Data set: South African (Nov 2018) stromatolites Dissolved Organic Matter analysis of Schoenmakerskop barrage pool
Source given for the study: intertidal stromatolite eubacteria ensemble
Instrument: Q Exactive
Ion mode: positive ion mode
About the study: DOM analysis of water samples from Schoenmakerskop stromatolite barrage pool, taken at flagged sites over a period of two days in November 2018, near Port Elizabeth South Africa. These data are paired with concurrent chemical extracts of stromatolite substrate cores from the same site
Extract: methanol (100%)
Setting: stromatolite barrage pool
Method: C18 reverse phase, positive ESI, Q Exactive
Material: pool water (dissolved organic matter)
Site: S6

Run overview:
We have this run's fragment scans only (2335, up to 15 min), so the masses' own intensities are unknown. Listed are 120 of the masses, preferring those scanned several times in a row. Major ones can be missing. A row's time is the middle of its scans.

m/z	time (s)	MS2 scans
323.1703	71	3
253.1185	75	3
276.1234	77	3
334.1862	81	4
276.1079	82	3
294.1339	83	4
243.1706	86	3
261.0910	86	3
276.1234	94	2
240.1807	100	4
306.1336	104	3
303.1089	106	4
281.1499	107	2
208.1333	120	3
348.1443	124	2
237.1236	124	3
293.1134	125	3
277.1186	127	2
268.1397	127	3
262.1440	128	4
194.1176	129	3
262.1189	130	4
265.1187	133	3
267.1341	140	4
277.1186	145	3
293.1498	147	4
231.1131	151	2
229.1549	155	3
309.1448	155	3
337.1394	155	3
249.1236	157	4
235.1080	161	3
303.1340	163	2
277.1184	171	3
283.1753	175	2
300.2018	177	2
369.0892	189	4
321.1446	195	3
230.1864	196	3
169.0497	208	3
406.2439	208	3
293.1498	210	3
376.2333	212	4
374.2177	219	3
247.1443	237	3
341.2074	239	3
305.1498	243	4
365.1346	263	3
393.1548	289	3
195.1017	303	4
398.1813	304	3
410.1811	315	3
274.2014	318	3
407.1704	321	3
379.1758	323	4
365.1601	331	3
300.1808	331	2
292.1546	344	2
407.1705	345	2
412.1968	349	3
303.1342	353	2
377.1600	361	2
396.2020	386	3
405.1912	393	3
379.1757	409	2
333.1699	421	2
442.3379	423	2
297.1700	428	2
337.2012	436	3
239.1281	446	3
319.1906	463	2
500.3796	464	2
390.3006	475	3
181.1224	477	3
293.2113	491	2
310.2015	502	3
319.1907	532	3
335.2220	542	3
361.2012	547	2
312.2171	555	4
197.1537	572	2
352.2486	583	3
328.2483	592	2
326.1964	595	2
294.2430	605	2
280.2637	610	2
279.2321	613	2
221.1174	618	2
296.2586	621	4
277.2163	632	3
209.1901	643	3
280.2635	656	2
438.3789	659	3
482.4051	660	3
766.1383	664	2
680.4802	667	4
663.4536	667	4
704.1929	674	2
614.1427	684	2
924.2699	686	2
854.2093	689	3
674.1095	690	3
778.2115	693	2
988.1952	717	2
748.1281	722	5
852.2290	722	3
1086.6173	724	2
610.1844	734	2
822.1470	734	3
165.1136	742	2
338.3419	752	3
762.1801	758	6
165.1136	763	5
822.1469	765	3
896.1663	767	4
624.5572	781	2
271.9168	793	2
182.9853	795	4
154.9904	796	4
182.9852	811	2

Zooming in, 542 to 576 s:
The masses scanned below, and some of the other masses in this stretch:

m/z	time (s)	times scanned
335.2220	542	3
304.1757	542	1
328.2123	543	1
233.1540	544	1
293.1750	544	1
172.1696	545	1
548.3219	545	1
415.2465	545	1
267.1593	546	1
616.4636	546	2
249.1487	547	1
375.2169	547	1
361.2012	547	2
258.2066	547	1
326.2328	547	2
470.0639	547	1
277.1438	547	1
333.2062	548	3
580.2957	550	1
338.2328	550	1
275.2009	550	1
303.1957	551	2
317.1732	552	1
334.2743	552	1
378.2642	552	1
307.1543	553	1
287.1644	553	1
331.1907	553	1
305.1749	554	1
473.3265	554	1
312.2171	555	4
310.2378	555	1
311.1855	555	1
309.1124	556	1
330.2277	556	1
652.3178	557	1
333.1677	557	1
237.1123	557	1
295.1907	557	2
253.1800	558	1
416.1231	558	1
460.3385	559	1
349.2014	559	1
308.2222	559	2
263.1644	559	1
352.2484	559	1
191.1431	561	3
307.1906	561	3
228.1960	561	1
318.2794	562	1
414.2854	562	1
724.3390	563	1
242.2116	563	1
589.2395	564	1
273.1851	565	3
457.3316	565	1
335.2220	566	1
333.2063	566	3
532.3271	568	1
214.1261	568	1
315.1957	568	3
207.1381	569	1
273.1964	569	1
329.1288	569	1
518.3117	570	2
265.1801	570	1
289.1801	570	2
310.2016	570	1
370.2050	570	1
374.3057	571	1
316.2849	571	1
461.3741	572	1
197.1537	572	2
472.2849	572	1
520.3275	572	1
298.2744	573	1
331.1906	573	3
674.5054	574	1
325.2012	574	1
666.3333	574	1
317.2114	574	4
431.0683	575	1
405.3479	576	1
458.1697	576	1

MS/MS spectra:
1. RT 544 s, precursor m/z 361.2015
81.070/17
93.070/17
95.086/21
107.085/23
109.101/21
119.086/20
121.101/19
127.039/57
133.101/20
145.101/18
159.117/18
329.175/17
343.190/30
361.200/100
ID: Composition C21H29O5+; not identified further. (p = 1.00).
Annotated peaks: m/z 81.070 C6H9+ | m/z 93.070 C7H9+ | m/z 95.086 C7H11+ | m/z 107.085 C8H11+ | m/z 109.101 C8H13+ | m/z 119.086 C9H11+ | m/z 127.039 C6H7O3+ | m/z 145.101 C11H13+ | m/z 159.117 C12H15+ | m/z 329.175 C20H25O4+ (CH4O lost) | m/z 343.190 C21H27O4+ (H2O lost) | m/z 361.200 C21H29O5+ (precursor)

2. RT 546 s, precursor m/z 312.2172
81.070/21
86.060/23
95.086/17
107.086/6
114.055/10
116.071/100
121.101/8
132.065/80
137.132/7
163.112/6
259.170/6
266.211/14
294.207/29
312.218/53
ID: Composition C17H30NO4+; not identified further. (p = 1.00).
Annotated peaks: m/z 81.070 C6H9+ | m/z 86.060 C4H8NO+ | m/z 95.086 C7H11+ | m/z 107.086 C8H11+ | m/z 114.055 C5H8NO2+ (C12H22O2 lost) | m/z 116.071 C5H10NO2+ (C12H20O2 lost) | m/z 132.065 C5H10NO3+ (C12H20O lost) | m/z 137.132 C10H17+ (C7H13NO4 lost) | m/z 163.112 C11H15O+ (C6H15NO3 lost) | m/z 259.170 C17H23O2+ (2 H2O + NH3 lost) | m/z 266.211 C16H28NO2+ (CH2O2 lost) | m/z 294.207 C17H28NO3+ (H2O lost) | m/z 312.218 C17H30NO4+ (precursor)

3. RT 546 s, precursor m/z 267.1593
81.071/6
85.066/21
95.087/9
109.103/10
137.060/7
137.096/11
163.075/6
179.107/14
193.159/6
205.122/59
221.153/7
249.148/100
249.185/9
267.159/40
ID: Composition C15H23O4+; not identified further. (p = 1.00).
Ranked candidates for C15H22O4 [M+H]+: CC1=COC2OC3(C)CCC4C(C)CCC1C24OO3 (38%) | none of these (62%)
Annotated peaks: m/z 137.060 C8H9O2+ (C7H14O2 lost) | m/z 137.096 C9H13O+ (C6H10O3 lost) | m/z 163.075 C10H11O2+ (C5H12O2 lost) | m/z 179.107 C11H15O2+ (C4H8O2 lost) | m/z 193.159 C13H21O+ (C2H2O3 lost) | m/z 205.122 C13H17O2+ (C2H6O2 lost) | m/z 221.153 C14H21O2+ (CH2O2 lost) | m/z 249.148 C15H21O3+ (H2O lost) | m/z 267.159 C15H23O4+ (precursor)

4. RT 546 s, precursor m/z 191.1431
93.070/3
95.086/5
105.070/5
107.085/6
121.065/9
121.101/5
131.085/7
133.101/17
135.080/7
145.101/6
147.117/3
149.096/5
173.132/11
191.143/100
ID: Composition C13H19O+; not identified further. (p = 1.00).
Annotated peaks: m/z 93.070 C7H9+ (C6H10O lost) | m/z 95.086 C7H11+ (C6H8O lost) | m/z 105.070 C8H9+ (C5H10O lost) | m/z 107.085 C8H11+ (C5H8O lost) | m/z 121.065 C8H9O+ (C5H10 lost) | m/z 131.085 C10H11+ (C3H8O lost) | m/z 135.080 C9H11O+ (C4H8 lost) | m/z 145.101 C11H13+ (C2H6O lost) | m/z 147.117 C11H15+ (C2H4O lost) | m/z 149.096 C10H13O+ (C3H6 lost) | m/z 173.132 C13H17+ (H2O lost) | m/z 191.143 C13H19O+ (precursor)

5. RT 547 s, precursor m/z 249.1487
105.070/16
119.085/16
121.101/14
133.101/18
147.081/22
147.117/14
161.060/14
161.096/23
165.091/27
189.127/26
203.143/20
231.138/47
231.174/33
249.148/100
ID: Likely formula C15H20O3 ([M+H]+, ion C15H21O3+). (p = 0.93).
Annotated peaks: m/z 105.070 C8H9+ (C7H12O3 lost) | m/z 119.085 C9H11+ (C6H10O3 lost) | m/z 147.081 C10H11O+ (C5H10O2 lost) | m/z 147.117 C11H15+ (C4H6O3 lost) | m/z 161.060 C10H9O2+ (C5H12O lost) | m/z 161.096 C11H13O+ (C4H8O2 lost) | m/z 165.091 C10H13O2+ (C5H8O lost) | m/z 189.127 C13H17O+ (C2H4O2 lost) | m/z 203.143 C14H19O+ (CH2O2 lost) | m/z 231.138 C15H19O2+ (H2O lost) | m/z 249.148 C15H21O3+ (precursor)

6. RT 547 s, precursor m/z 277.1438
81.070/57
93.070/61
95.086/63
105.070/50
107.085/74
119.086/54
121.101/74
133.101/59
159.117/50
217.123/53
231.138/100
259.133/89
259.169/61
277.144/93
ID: Composition C16H21O4+; not identified further. (p = 0.99).
Annotated peaks: m/z 81.070 C6H9+ (C10H12O4 lost) | m/z 93.070 C7H9+ (C9H12O4 lost) | m/z 95.086 C7H11+ (C9H10O4 lost) | m/z 105.070 C8H9+ (C8H12O4 lost) | m/z 107.085 C8H11+ (C8H10O4 lost) | m/z 119.086 C9H11+ (C7H10O4 lost) | m/z 159.117 C12H15+ (C4H6O4 lost) | m/z 217.123 C14H17O2+ (C2H4O2 lost) | m/z 231.138 C15H19O2+ (CH2O2 lost) | m/z 259.133 C16H19O3+ (H2O lost) | m/z 277.144 C16H21O4+ (precursor)

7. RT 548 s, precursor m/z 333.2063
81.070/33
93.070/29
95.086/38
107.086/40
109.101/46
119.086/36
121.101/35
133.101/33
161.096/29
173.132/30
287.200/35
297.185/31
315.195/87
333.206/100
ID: Composition C20H29O4+; not identified further. (p = 1.00).
Annotated peaks: m/z 81.070 C6H9+ | m/z 93.070 C7H9+ | m/z 95.086 C7H11+ | m/z 107.086 C8H11+ | m/z 109.101 C8H13+ | m/z 119.086 C9H11+ | m/z 161.096 C11H13O+ (C9H16O3 lost) | m/z 173.132 C13H17+ (C7H12O4 lost) | m/z 287.200 C19H27O2+ (CH2O2 lost) | m/z 297.185 C20H25O2+ (2 H2O lost) | m/z 315.195 C20H27O3+ (H2O lost) | m/z 333.206 C20H29O4+ (precursor)

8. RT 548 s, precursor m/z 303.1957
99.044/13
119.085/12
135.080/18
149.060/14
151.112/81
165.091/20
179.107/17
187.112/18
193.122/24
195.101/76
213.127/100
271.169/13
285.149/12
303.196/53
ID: Composition C19H27O3+; not identified further. (p = 0.99).
Annotated peaks: m/z 99.044 C5H7O2+ | m/z 119.085 C9H11+ (C10H16O3 lost) | m/z 135.080 C9H11O+ (C10H16O2 lost) | m/z 149.060 C9H9O2+ (C10H18O lost) | m/z 151.112 C10H15O+ (C9H12O2 lost) | m/z 165.091 C10H13O2+ (C9H14O lost) | m/z 179.107 C11H15O2+ (C8H12O lost) | m/z 187.112 C13H15O+ (C6H12O2 lost) | m/z 193.122 C12H17O2+ (C7H10O lost) | m/z 195.101 C11H15O3+ (C8H12 lost) | m/z 213.127 C15H17O+ (C4H10O2 lost) | m/z 271.169 C18H23O2+ (CH4O lost) | m/z 303.196 C19H27O3+ (precursor)

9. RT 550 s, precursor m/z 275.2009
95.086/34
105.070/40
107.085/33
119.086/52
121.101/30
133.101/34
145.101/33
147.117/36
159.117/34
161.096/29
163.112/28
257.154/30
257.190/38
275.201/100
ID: Composition C18H27O2+; not identified further. (p = 1.00).
Annotated peaks: m/z 95.086 C7H11+ (C11H16O2 lost) | m/z 105.070 C8H9+ (C10H18O2 lost) | m/z 107.085 C8H11+ (C10H16O2 lost) | m/z 119.086 C9H11+ (C9H16O2 lost) | m/z 145.101 C11H13+ (C7H14O2 lost) | m/z 147.117 C11H15+ (C7H12O2 lost) | m/z 159.117 C12H15+ (C6H12O2 lost) | m/z 161.096 C11H13O+ (C7H14O lost) | m/z 163.112 C11H15O+ (C7H12O lost) | m/z 257.190 C18H25O+ (H2O lost) | m/z 275.201 C18H27O2+ (precursor)

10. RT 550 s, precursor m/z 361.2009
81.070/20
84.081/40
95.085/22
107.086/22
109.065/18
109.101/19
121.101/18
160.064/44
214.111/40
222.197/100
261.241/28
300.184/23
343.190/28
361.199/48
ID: Mass differences fit H2O to 343.190. Small ions: 109.101 C8H13+, 109.065 C7H9O+, 107.086 C8H11+, 95.085 C7H11+, 84.081 C5H10N+, 81.070 C6H9+. Formula: undetermined. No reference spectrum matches.

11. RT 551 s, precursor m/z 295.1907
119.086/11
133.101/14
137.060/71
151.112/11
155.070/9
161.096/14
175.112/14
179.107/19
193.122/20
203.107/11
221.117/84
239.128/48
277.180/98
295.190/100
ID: Composition C17H27O4+; not identified further. (p = 0.99).
Annotated peaks: m/z 119.086 C9H11+ (C8H16O4 lost) | m/z 137.060 C8H9O2+ (C9H18O2 lost) | m/z 151.112 C10H15O+ (C7H12O3 lost) | m/z 155.070 C8H11O3+ (C9H16O lost) | m/z 161.096 C11H13O+ (C6H14O3 lost) | m/z 175.112 C12H15O+ (C5H12O3 lost) | m/z 179.107 C11H15O2+ (C6H12O2 lost) | m/z 193.122 C12H17O2+ (C5H10O2 lost) | m/z 221.117 C13H17O3+ (C4H10O lost) | m/z 239.128 C13H19O4+ (C4H8 lost) | m/z 277.180 C17H25O3+ (H2O lost) | m/z 295.190 C17H27O4+ (precursor)

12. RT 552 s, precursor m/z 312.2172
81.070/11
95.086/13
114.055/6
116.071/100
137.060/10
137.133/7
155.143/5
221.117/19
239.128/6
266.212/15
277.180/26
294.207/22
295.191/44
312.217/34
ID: Composition C17H30NO4+; not identified further. (p = 1.00).
Annotated peaks: m/z 81.070 C6H9+ | m/z 95.086 C7H11+ | m/z 114.055 C5H8NO2+ (C12H22O2 lost) | m/z 116.071 C5H10NO2+ (C12H20O2 lost) | m/z 137.060 C8H9O2+ (C9H21NO2 lost) | m/z 137.133 C10H17+ (C7H13NO4 lost) | m/z 155.143 C10H19O+ (C7H11NO3 lost) | m/z 239.128 C13H19O4+ (C4H11N lost) | m/z 266.212 C16H28NO2+ (CH2O2 lost) | m/z 277.180 C17H25O3+ (H2O + NH3 lost) | m/z 294.207 C17H28NO3+ (H2O lost) | m/z 295.191 C17H27O4+ (NH3 lost) | m/z 312.217 C17H30NO4+ (precursor)

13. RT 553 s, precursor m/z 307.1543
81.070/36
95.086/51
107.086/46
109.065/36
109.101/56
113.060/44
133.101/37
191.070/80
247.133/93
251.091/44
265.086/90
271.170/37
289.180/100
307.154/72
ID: Likely formula C17H22O5 ([M+H]+, ion C17H23O5+). (p = 0.78).
Annotated peaks: m/z 81.070 C6H9+ | m/z 95.086 C7H11+ | m/z 107.086 C8H11+ | m/z 109.065 C7H9O+ (C10H14O4 lost) | m/z 109.101 C8H13+ (C9H10O5 lost) | m/z 113.060 C6H9O2+ (C11H14O3 lost) | m/z 191.070 C11H11O3+ (C6H12O2 lost) | m/z 247.133 C15H19O3+ (C2H4O2 lost) | m/z 251.091 C13H15O5+ (C4H8 lost) | m/z 307.154 C17H23O5+ (precursor)

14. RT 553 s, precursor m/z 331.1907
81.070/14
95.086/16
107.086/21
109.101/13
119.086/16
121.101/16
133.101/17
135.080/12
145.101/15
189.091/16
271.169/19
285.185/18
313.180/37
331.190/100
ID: Composition C20H27O4+; not identified further. (p = 1.00).
Annotated peaks: m/z 81.070 C6H9+ | m/z 95.086 C7H11+ | m/z 107.086 C8H11+ | m/z 109.101 C8H13+ | m/z 119.086 C9H11+ | m/z 135.080 C9H11O+ (C11H16O3 lost) | m/z 145.101 C11H13+ (C9H14O4 lost) | m/z 189.091 C12H13O2+ (C8H14O2 lost) | m/z 271.169 C18H23O2+ (C2H4O2 lost) | m/z 285.185 C19H25O2+ (CH2O2 lost) | m/z 313.180 C20H25O3+ (H2O lost) | m/z 331.190 C20H27O4+ (precursor)

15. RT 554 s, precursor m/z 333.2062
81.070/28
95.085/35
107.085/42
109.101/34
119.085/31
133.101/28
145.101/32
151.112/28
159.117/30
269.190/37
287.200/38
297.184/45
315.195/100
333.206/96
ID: Likely formula C20H28O4 ([M+H]+, ion C20H29O4+). (p = 0.85).
Annotated peaks: m/z 81.070 C6H9+ | m/z 95.085 C7H11+ | m/z 107.085 C8H11+ | m/z 109.101 C8H13+ | m/z 119.085 C9H11+ | m/z 145.101 C11H13+ (C9H16O4 lost) | m/z 151.112 C10H15O+ (C10H14O3 lost) | m/z 159.117 C12H15+ (C8H14O4 lost) | m/z 269.190 C19H25O+ (CH2O2 + H2O lost) | m/z 287.200 C19H27O2+ (CH2O2 lost) | m/z 297.184 C20H25O2+ (2 H2O lost) | m/z 315.195 C20H27O3+ (H2O lost) | m/z 333.206 C20H29O4+ (precursor)

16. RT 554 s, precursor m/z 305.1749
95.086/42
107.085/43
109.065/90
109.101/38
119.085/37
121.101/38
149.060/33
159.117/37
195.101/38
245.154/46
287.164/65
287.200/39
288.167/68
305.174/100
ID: Composition C18H25O4+; not identified further. (p = 0.99).
Annotated peaks: m/z 95.086 C7H11+ | m/z 107.085 C8H11+ (C10H14O4 lost) | m/z 109.065 C7H9O+ (C11H16O3 lost) | m/z 109.101 C8H13+ (C10H12O4 lost) | m/z 119.085 C9H11+ (C9H14O4 lost) | m/z 149.060 C9H9O2+ (C9H16O2 lost) | m/z 159.117 C12H15+ (C6H10O4 lost) | m/z 195.101 C11H15O3+ (C7H10O lost) | m/z 245.154 C16H21O2+ (C2H4O2 lost) | m/z 287.164 C18H23O3+ (H2O lost) | m/z 305.174 C18H25O4+ (precursor)

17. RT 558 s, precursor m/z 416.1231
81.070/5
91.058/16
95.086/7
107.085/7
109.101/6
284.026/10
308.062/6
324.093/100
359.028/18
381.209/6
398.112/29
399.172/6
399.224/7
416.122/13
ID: Mass differences fit H2O to 398.112. Small ions: 109.101 C8H13+, 107.085 C8H11+, 95.086 C7H11+, 81.070 C6H9+. Formula: undetermined. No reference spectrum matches.

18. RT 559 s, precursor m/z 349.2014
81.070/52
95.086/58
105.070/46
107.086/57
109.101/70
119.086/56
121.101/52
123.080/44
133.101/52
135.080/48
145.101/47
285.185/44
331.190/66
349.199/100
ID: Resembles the [M+H]+ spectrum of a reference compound (CC(=O)OCC(=CC(=O)O)CCC1=C(C)CC(=O)C2C(C)(C)CCCC12C, m/z 377.2323); the precursor differs by -C2H4. So [M+H]+ of C20H28O5. The link is tentative.
Annotated peaks: m/z 81.070 C6H9+ | m/z 95.086 C7H11+ | m/z 105.070 C8H9+ | m/z 107.086 C8H11+ | m/z 109.101 C8H13+ | m/z 119.086 C9H11+ | m/z 135.080 C9H11O+ | m/z 145.101 C11H13+ | m/z 349.199 C20H29O5+ (precursor)

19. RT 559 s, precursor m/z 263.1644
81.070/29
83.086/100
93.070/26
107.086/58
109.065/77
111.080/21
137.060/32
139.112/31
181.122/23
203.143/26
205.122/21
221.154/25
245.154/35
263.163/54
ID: Composition C16H23O3+; not identified further. (p = 1.00).
Annotated peaks: m/z 81.070 C6H9+ (C10H14O3 lost) | m/z 83.086 C6H11+ (C10H12O3 lost) | m/z 93.070 C7H9+ (C9H14O3 lost) | m/z 107.086 C8H11+ (C8H12O3 lost) | m/z 109.065 C7H9O+ (C9H14O2 lost) | m/z 111.080 C7H11O+ (C9H12O2 lost) | m/z 137.060 C8H9O2+ (C8H14O lost) | m/z 139.112 C9H15O+ (C7H8O2 lost) | m/z 181.122 C11H17O2+ (C5H6O lost) | m/z 203.143 C14H19O+ (C2H4O2 lost) | m/z 205.122 C13H17O2+ (C3H6O lost) | m/z 221.154 C14H21O2+ (C2H2O lost) | m/z 245.154 C16H21O2+ (H2O lost) | m/z 263.163 C16H23O3+ (precursor)

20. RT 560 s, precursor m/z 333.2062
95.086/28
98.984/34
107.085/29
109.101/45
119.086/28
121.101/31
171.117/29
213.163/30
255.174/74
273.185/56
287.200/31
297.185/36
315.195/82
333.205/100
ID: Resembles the [M+H-H2O]+ spectrum of 12,15-dihydroxy-7-methyl-8-oxabicyclo[11.3.0]hexadeca-2,10-dien-9-one (CC1CCCC=CC2CC(O)CC2C(O)C=CC(=O)O1, m/z 263.1642); the precursor differs by +C4H6O. Ion formula C20H29O4+. The scaffold is a hypothesis.
Annotated peaks: m/z 95.086 C7H11+ | m/z 107.085 C8H11+ | m/z 109.101 C8H13+ | m/z 119.086 C9H11+ | m/z 171.117 C13H15+ (C7H14O4 lost) | m/z 255.174 C18H23O+ (C2H6O3 lost) | m/z 273.185 C18H25O2+ (C2H4O2 lost) | m/z 287.200 C19H27O2+ (CH2O2 lost) | m/z 297.185 C20H25O2+ (2 H2O lost) | m/z 315.195 C20H27O3+ (H2O lost) | m/z 333.205 C20H29O4+ (precursor)

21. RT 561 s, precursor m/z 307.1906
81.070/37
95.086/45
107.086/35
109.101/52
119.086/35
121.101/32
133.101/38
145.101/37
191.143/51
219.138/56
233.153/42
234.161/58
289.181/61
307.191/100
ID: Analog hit: Dihydroartemisinin | CC1CCC2C(C)C(O)OC3OC4(C)CCC1C32OO4 | [M+H-2H2O]+ | delta +58.0419 | +C3H6O. That gives C18H27O4+. The scaffold is a hypothesis.
Annotated peaks: m/z 81.070 C6H9+ | m/z 95.086 C7H11+ | m/z 107.086 C8H11+ | m/z 119.086 C9H11+ (C9H16O4 lost) | m/z 145.101 C11H13+ (C7H14O4 lost) | m/z 191.143 C13H19O+ (C5H8O3 lost) | m/z 219.138 C14H19O2+ (C4H8O2 lost) | m/z 233.153 C15H21O2+ (C3H6O2 lost) | m/z 289.181 C18H25O3+ (H2O lost) | m/z 307.191 C18H27O4+ (precursor)

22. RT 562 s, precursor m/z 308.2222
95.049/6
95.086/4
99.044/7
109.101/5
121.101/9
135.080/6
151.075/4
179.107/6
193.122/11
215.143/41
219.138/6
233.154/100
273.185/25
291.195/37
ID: Composition C18H30NO3+; not identified further. (p = 1.00).
Annotated peaks: m/z 95.049 C6H7O+ | m/z 95.086 C7H11+ | m/z 99.044 C5H7O2+ | m/z 109.101 C8H13+ (C10H17NO3 lost) | m/z 135.080 C9H11O+ (C9H19NO2 lost) | m/z 151.075 C9H11O2+ (C9H19NO lost) | m/z 179.107 C11H15O2+ (C7H15NO lost) | m/z 193.122 C12H17O2+ (C6H13NO lost) | m/z 215.143 C15H19O+ | m/z 219.138 C14H19O2+ (C4H11NO lost) | m/z 233.154 C15H21O2+ (C3H9NO lost) | m/z 273.185 C18H25O2+ (H2O + NH3 lost) | m/z 291.195 C18H27O3+ (NH3 lost)

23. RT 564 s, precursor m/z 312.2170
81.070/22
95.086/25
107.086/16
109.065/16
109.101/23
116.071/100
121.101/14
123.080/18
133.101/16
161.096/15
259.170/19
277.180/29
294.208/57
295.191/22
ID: Composition C17H30NO4+; not identified further. (p = 0.99).
Annotated peaks: m/z 81.070 C6H9+ | m/z 95.086 C7H11+ | m/z 107.086 C8H11+ | m/z 109.065 C7H9O+ | m/z 109.101 C8H13+ | m/z 116.071 C5H10NO2+ (C12H20O2 lost) | m/z 161.096 C11H13O+ | m/z 259.170 C17H23O2+ (2 H2O + NH3 lost) | m/z 277.180 C17H25O3+ (H2O + NH3 lost) | m/z 295.191 C17H27O4+ (NH3 lost)

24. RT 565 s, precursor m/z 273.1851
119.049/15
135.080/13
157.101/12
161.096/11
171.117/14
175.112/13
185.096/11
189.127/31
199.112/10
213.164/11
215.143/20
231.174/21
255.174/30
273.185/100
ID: Composition C18H25O2+; not identified further. (p = 0.99).
Annotated peaks: m/z 119.049 C8H7O+ (C10H18O lost) | m/z 135.080 C9H11O+ (C9H14O lost) | m/z 157.101 C12H13+ (C6H12O2 lost) | m/z 161.096 C11H13O+ (C7H12O lost) | m/z 171.117 C13H15+ (C5H10O2 lost) | m/z 175.112 C12H15O+ (C6H10O lost) | m/z 185.096 C13H13O+ (C5H12O lost) | m/z 189.127 C13H17O+ (C5H8O lost) | m/z 199.112 C14H15O+ (C4H10O lost) | m/z 213.164 C16H21+ (C2H4O2 lost) | m/z 215.143 C15H19O+ (C3H6O lost) | m/z 231.174 C16H23O+ (C2H2O lost) | m/z 255.174 C18H23O+ (H2O lost) | m/z 273.185 C18H25O2+ (precursor)

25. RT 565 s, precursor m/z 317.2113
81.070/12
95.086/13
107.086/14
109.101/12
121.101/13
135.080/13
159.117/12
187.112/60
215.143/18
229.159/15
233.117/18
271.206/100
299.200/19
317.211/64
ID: Composition C20H29O3+; not identified further. (p = 1.00).
Annotated peaks: m/z 81.070 C6H9+ | m/z 95.086 C7H11+ | m/z 107.086 C8H11+ | m/z 109.101 C8H13+ | m/z 135.080 C9H11O+ (C11H18O2 lost) | m/z 159.117 C12H15+ (C8H14O3 lost) | m/z 187.112 C13H15O+ (C7H14O2 lost) | m/z 215.143 C15H19O+ (C5H10O2 lost) | m/z 229.159 C16H21O+ (C4H8O2 lost) | m/z 233.117 C14H17O3+ (C6H12 lost) | m/z 271.206 C19H27O+ (CH2O2 lost) | m/z 299.200 C20H27O2+ (H2O lost) | m/z 317.211 C20H29O3+ (precursor)

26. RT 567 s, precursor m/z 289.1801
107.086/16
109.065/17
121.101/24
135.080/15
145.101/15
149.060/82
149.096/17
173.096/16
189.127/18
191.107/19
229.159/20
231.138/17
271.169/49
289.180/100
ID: Composition C18H25O3+; not identified further. (p = 1.00).
Annotated peaks: m/z 107.086 C8H11+ (C10H14O3 lost) | m/z 109.065 C7H9O+ (C11H16O2 lost) | m/z 135.080 C9H11O+ (C9H14O2 lost) | m/z 145.101 C11H13+ (C7H12O3 lost) | m/z 149.060 C9H9O2+ (C9H16O lost) | m/z 149.096 C10H13O+ (C8H12O2 lost) | m/z 173.096 C12H13O+ (C6H12O2 lost) | m/z 189.127 C13H17O+ (C5H8O2 lost) | m/z 191.107 C12H15O2+ (C6H10O lost) | m/z 229.159 C16H21O+ (C2H4O2 lost) | m/z 231.138 C15H19O2+ (C3H6O lost) | m/z 271.169 C18H23O2+ (H2O lost) | m/z 289.180 C18H25O3+ (precursor)

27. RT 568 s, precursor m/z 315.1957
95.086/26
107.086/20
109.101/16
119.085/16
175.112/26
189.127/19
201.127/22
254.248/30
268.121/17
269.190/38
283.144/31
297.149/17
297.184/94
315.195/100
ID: Composition C20H27O3+; not identified further. (p = 0.99).
Annotated peaks: m/z 95.086 C7H11+ | m/z 107.086 C8H11+ | m/z 109.101 C8H13+ | m/z 119.085 C9H11+ (C11H16O3 lost) | m/z 175.112 C12H15O+ (C8H12O2 lost) | m/z 189.127 C13H17O+ (C7H10O2 lost) | m/z 201.127 C14H17O+ (C6H10O2 lost) | m/z 269.190 C19H25O+ (CH2O2 lost) | m/z 297.184 C20H25O2+ (H2O lost) | m/z 315.195 C20H27O3+ (precursor)

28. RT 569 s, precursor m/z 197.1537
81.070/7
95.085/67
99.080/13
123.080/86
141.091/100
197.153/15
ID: Composition C12H21O2+; not identified further. (p = 1.00).
Annotated peaks: m/z 81.070 C6H9+ (C6H12O2 lost) | m/z 95.085 C7H11+ (C5H10O2 lost) | m/z 99.080 C6H11O+ (C6H10O lost) | m/z 141.091 C8H13O2+ (C4H8 lost) | m/z 197.153 C12H21O2+ (precursor)

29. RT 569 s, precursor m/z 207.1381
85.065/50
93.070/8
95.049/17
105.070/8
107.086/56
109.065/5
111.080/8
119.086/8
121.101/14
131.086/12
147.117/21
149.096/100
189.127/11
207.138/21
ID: Composition C13H19O2+; not identified further. (p = 1.00).
Annotated peaks: m/z 85.065 C5H9O+ (C8H10O lost) | m/z 93.070 C7H9+ (C6H10O2 lost) | m/z 95.049 C6H7O+ (C7H12O lost) | m/z 105.070 C8H9+ (C5H10O2 lost) | m/z 107.086 C8H11+ (C5H8O2 lost) | m/z 109.065 C7H9O+ (C6H10O lost) | m/z 111.080 C7H11O+ (C6H8O lost) | m/z 119.086 C9H11+ (C4H8O2 lost) | m/z 131.086 C10H11+ (C3H8O2 lost) | m/z 147.117 C11H15+ (C2H4O2 lost) | m/z 149.096 C10H13O+ (C3H6O lost) | m/z 189.127 C13H17O+ (H2O lost) | m/z 207.138 C13H19O2+ (precursor)

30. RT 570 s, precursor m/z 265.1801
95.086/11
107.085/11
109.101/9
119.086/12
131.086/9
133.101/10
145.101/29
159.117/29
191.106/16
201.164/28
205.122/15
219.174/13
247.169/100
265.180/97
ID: Composition C16H25O3+; not identified further. (p = 1.00).
Annotated peaks: m/z 95.086 C7H11+ (C9H14O3 lost) | m/z 107.085 C8H11+ (C8H14O3 lost) | m/z 109.101 C8H13+ (C8H12O3 lost) | m/z 119.086 C9H11+ (C7H14O3 lost) | m/z 131.086 C10H11+ (C6H14O3 lost) | m/z 145.101 C11H13+ (C5H12O3 lost) | m/z 159.117 C12H15+ (C4H10O3 lost) | m/z 191.106 C12H15O2+ (C4H10O lost) | m/z 201.164 C15H21+ (CH2O2 + H2O lost) | m/z 205.122 C13H17O2+ (C3H8O lost) | m/z 219.174 C15H23O+ (CH2O2 lost) | m/z 247.169 C16H23O2+ (H2O lost) | m/z 265.180 C16H25O3+ (precursor)

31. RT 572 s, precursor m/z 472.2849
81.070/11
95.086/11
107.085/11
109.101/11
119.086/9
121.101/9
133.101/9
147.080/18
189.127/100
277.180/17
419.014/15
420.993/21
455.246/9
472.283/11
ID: Formula candidates: C31H38NO3+ 0.61. Top candidate: [M+H]+ of C31H37NO3. Assuming C31H38NO3+: fragments: 277.180 C17H25O3+, 189.127 C13H17O+, 147.080 C10H11O+, 119.086 C9H11+, 109.101 C8H13+, 107.085 C8H11+, 95.086 C7H11+, 81.070 C6H9+. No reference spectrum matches.

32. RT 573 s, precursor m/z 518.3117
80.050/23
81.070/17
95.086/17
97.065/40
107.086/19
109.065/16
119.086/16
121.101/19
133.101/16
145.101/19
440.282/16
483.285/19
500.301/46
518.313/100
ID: Tentative composition C29H44NO7+. (p = 0.78).
Annotated peaks: m/z 80.050 C5H6N+ | m/z 81.070 C6H9+ | m/z 95.086 C7H11+ | m/z 97.065 C6H9O+ | m/z 107.086 C8H11+ | m/z 109.065 C7H9O+ | m/z 119.086 C9H11+ | m/z 145.101 C11H13+ | m/z 500.301 C29H42NO6+ (H2O lost) | m/z 518.313 C29H44NO7+ (precursor)

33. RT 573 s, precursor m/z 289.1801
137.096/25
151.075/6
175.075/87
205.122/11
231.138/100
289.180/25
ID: Composition C18H25O3+; not identified further. (p = 1.00).
Annotated peaks: m/z 137.096 C9H13O+ (C9H12O2 lost) | m/z 151.075 C9H11O2+ (C9H14O lost) | m/z 175.075 C11H11O2+ (C7H14O lost) | m/z 205.122 C13H17O2+ (C5H8O lost) | m/z 231.138 C15H19O2+ (C3H6O lost) | m/z 289.180 C18H25O3+ (precursor)

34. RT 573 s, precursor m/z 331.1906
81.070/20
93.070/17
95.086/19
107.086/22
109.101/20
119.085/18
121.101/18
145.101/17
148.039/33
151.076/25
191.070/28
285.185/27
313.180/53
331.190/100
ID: Composition C20H27O4+; not identified further. (p = 1.00).
Annotated peaks: m/z 81.070 C6H9+ | m/z 93.070 C7H9+ | m/z 95.086 C7H11+ | m/z 107.086 C8H11+ | m/z 109.101 C8H13+ | m/z 119.085 C9H11+ | m/z 145.101 C11H13+ (C9H14O4 lost) | m/z 151.076 C9H11O2+ (C11H16O2 lost) | m/z 191.070 C11H11O3+ (C9H16O lost) | m/z 285.185 C19H25O2+ (CH2O2 lost) | m/z 313.180 C20H25O3+ (H2O lost) | m/z 331.190 C20H27O4+ (precursor)

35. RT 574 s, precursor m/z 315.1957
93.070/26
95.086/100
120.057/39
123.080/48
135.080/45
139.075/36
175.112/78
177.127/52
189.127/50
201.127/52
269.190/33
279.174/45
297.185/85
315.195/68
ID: Composition C20H27O3+; not identified further. (p = 1.00).
Annotated peaks: m/z 93.070 C7H9+ | m/z 95.086 C7H11+ | m/z 120.057 C8H8O+• | m/z 135.080 C9H11O+ (C11H16O2 lost) | m/z 139.075 C8H11O2+ (C12H16O lost) | m/z 175.112 C12H15O+ (C8H12O2 lost) | m/z 177.127 C12H17O+ (C8H10O2 lost) | m/z 189.127 C13H17O+ (C7H10O2 lost) | m/z 201.127 C14H17O+ (C6H10O2 lost) | m/z 269.190 C19H25O+ (CH2O2 lost) | m/z 279.174 C20H23O+ (2 H2O lost) | m/z 297.185 C20H25O2+ (H2O lost) | m/z 315.195 C20H27O3+ (precursor)

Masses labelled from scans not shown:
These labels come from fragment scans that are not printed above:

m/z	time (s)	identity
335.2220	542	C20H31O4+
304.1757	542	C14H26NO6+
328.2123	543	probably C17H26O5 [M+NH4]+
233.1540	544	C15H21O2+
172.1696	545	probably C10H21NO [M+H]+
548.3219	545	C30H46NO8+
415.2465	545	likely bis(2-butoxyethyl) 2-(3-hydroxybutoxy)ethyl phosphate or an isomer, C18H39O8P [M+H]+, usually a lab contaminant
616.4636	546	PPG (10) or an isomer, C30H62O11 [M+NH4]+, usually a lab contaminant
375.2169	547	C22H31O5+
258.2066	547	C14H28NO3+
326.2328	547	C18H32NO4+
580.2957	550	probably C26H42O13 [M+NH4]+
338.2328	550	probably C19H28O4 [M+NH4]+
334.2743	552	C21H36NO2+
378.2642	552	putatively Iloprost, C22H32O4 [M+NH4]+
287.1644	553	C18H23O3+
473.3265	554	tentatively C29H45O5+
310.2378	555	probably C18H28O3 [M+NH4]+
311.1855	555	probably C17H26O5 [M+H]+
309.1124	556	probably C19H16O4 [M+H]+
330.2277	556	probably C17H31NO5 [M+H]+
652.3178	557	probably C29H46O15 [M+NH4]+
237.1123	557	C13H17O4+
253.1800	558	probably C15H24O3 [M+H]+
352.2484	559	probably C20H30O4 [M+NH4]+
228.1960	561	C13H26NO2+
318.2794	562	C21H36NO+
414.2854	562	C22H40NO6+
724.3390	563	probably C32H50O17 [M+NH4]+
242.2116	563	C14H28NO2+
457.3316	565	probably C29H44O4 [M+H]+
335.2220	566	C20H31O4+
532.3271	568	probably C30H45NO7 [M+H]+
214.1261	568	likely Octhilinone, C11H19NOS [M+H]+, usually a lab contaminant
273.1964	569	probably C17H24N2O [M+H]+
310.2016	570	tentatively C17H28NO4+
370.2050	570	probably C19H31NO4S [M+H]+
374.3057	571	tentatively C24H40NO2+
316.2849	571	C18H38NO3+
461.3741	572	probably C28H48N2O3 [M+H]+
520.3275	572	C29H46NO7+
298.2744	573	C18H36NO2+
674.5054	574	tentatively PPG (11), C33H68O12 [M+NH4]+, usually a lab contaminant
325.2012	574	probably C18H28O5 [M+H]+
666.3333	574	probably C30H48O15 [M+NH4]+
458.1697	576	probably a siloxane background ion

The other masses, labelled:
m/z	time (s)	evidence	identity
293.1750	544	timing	probably [M+H-H2O]+ of the molecule that gives 328.2123 (C17H26O5)
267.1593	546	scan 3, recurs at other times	C15H23O4+ (perhaps background, or a peak's tail)
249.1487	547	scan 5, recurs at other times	probably C15H20O3 [M+H]+ (perhaps background, or a peak's tail)
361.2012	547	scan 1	C21H29O5+
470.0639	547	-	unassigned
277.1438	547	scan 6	C16H21O4+
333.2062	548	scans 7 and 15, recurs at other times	probably C20H28O4 [M+H]+ (perhaps background, or a peak's tail)
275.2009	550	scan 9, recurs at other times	C18H27O2+ (perhaps background, or a peak's tail)
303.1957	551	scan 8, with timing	probably [M+H-H2O]+ of the molecule that gives 338.2328 (C19H28O4)
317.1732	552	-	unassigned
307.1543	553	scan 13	probably C17H22O5 [M+H]+
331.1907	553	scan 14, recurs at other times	C20H27O4+ (perhaps background, or a peak's tail)
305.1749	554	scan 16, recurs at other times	C18H25O4+ (perhaps background, or a peak's tail)
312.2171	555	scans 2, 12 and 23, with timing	probably [M+H-H2O]+ of the molecule that gives 330.2277 (C17H31NO5)
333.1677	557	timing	probably [M+Na]+ of the molecule that gives 311.1855 (C17H26O5)
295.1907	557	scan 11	C17H27O4+
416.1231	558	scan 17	unassigned
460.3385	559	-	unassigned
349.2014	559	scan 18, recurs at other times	probably C20H28O5 [M+H]+ (perhaps background, or a peak's tail)
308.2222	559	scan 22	C18H30NO3+
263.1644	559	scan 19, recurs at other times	C16H23O3+ (perhaps background, or a peak's tail)
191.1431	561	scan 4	C13H19O+
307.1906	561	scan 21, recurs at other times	C18H27O4+ (perhaps background, or a peak's tail)
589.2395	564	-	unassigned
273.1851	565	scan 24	C18H25O2+
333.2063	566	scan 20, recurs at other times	C20H29O4+ (perhaps background, or a peak's tail)
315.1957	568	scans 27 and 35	C20H27O3+
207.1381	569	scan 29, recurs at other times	C13H19O2+ (perhaps background, or a peak's tail)
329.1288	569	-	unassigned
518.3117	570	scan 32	tentatively C29H44NO7+
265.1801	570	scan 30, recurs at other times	C16H25O3+ (perhaps background, or a peak's tail)
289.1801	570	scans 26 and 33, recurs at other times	C18H25O3+ (perhaps background, or a peak's tail)
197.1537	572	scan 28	C12H21O2+
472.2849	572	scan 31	unassigned
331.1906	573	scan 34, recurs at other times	C20H27O4+ (perhaps background, or a peak's tail)
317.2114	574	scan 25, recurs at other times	C20H29O3+ (perhaps background, or a peak's tail)
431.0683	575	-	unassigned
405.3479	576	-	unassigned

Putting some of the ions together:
- At 543 s, 2 masses probably come from one molecule, C17H26O5: 328.2123 [M+NH4]+ and 293.1750 [M+H-H2O]+.
- At 550 s, 2 masses probably come from one molecule, C19H28O4: 338.2328 [M+NH4]+ and 303.1957 [M+H-H2O]+.
- At 555 s, 2 masses probably come from one molecule, C17H26O5: 311.1855 [M+H]+ and 333.1677 [M+Na]+.
- At 556 s, 2 masses probably come from one molecule, C17H31NO5: 330.2277 [M+H]+ and 312.2171 [M+H-H2O]+.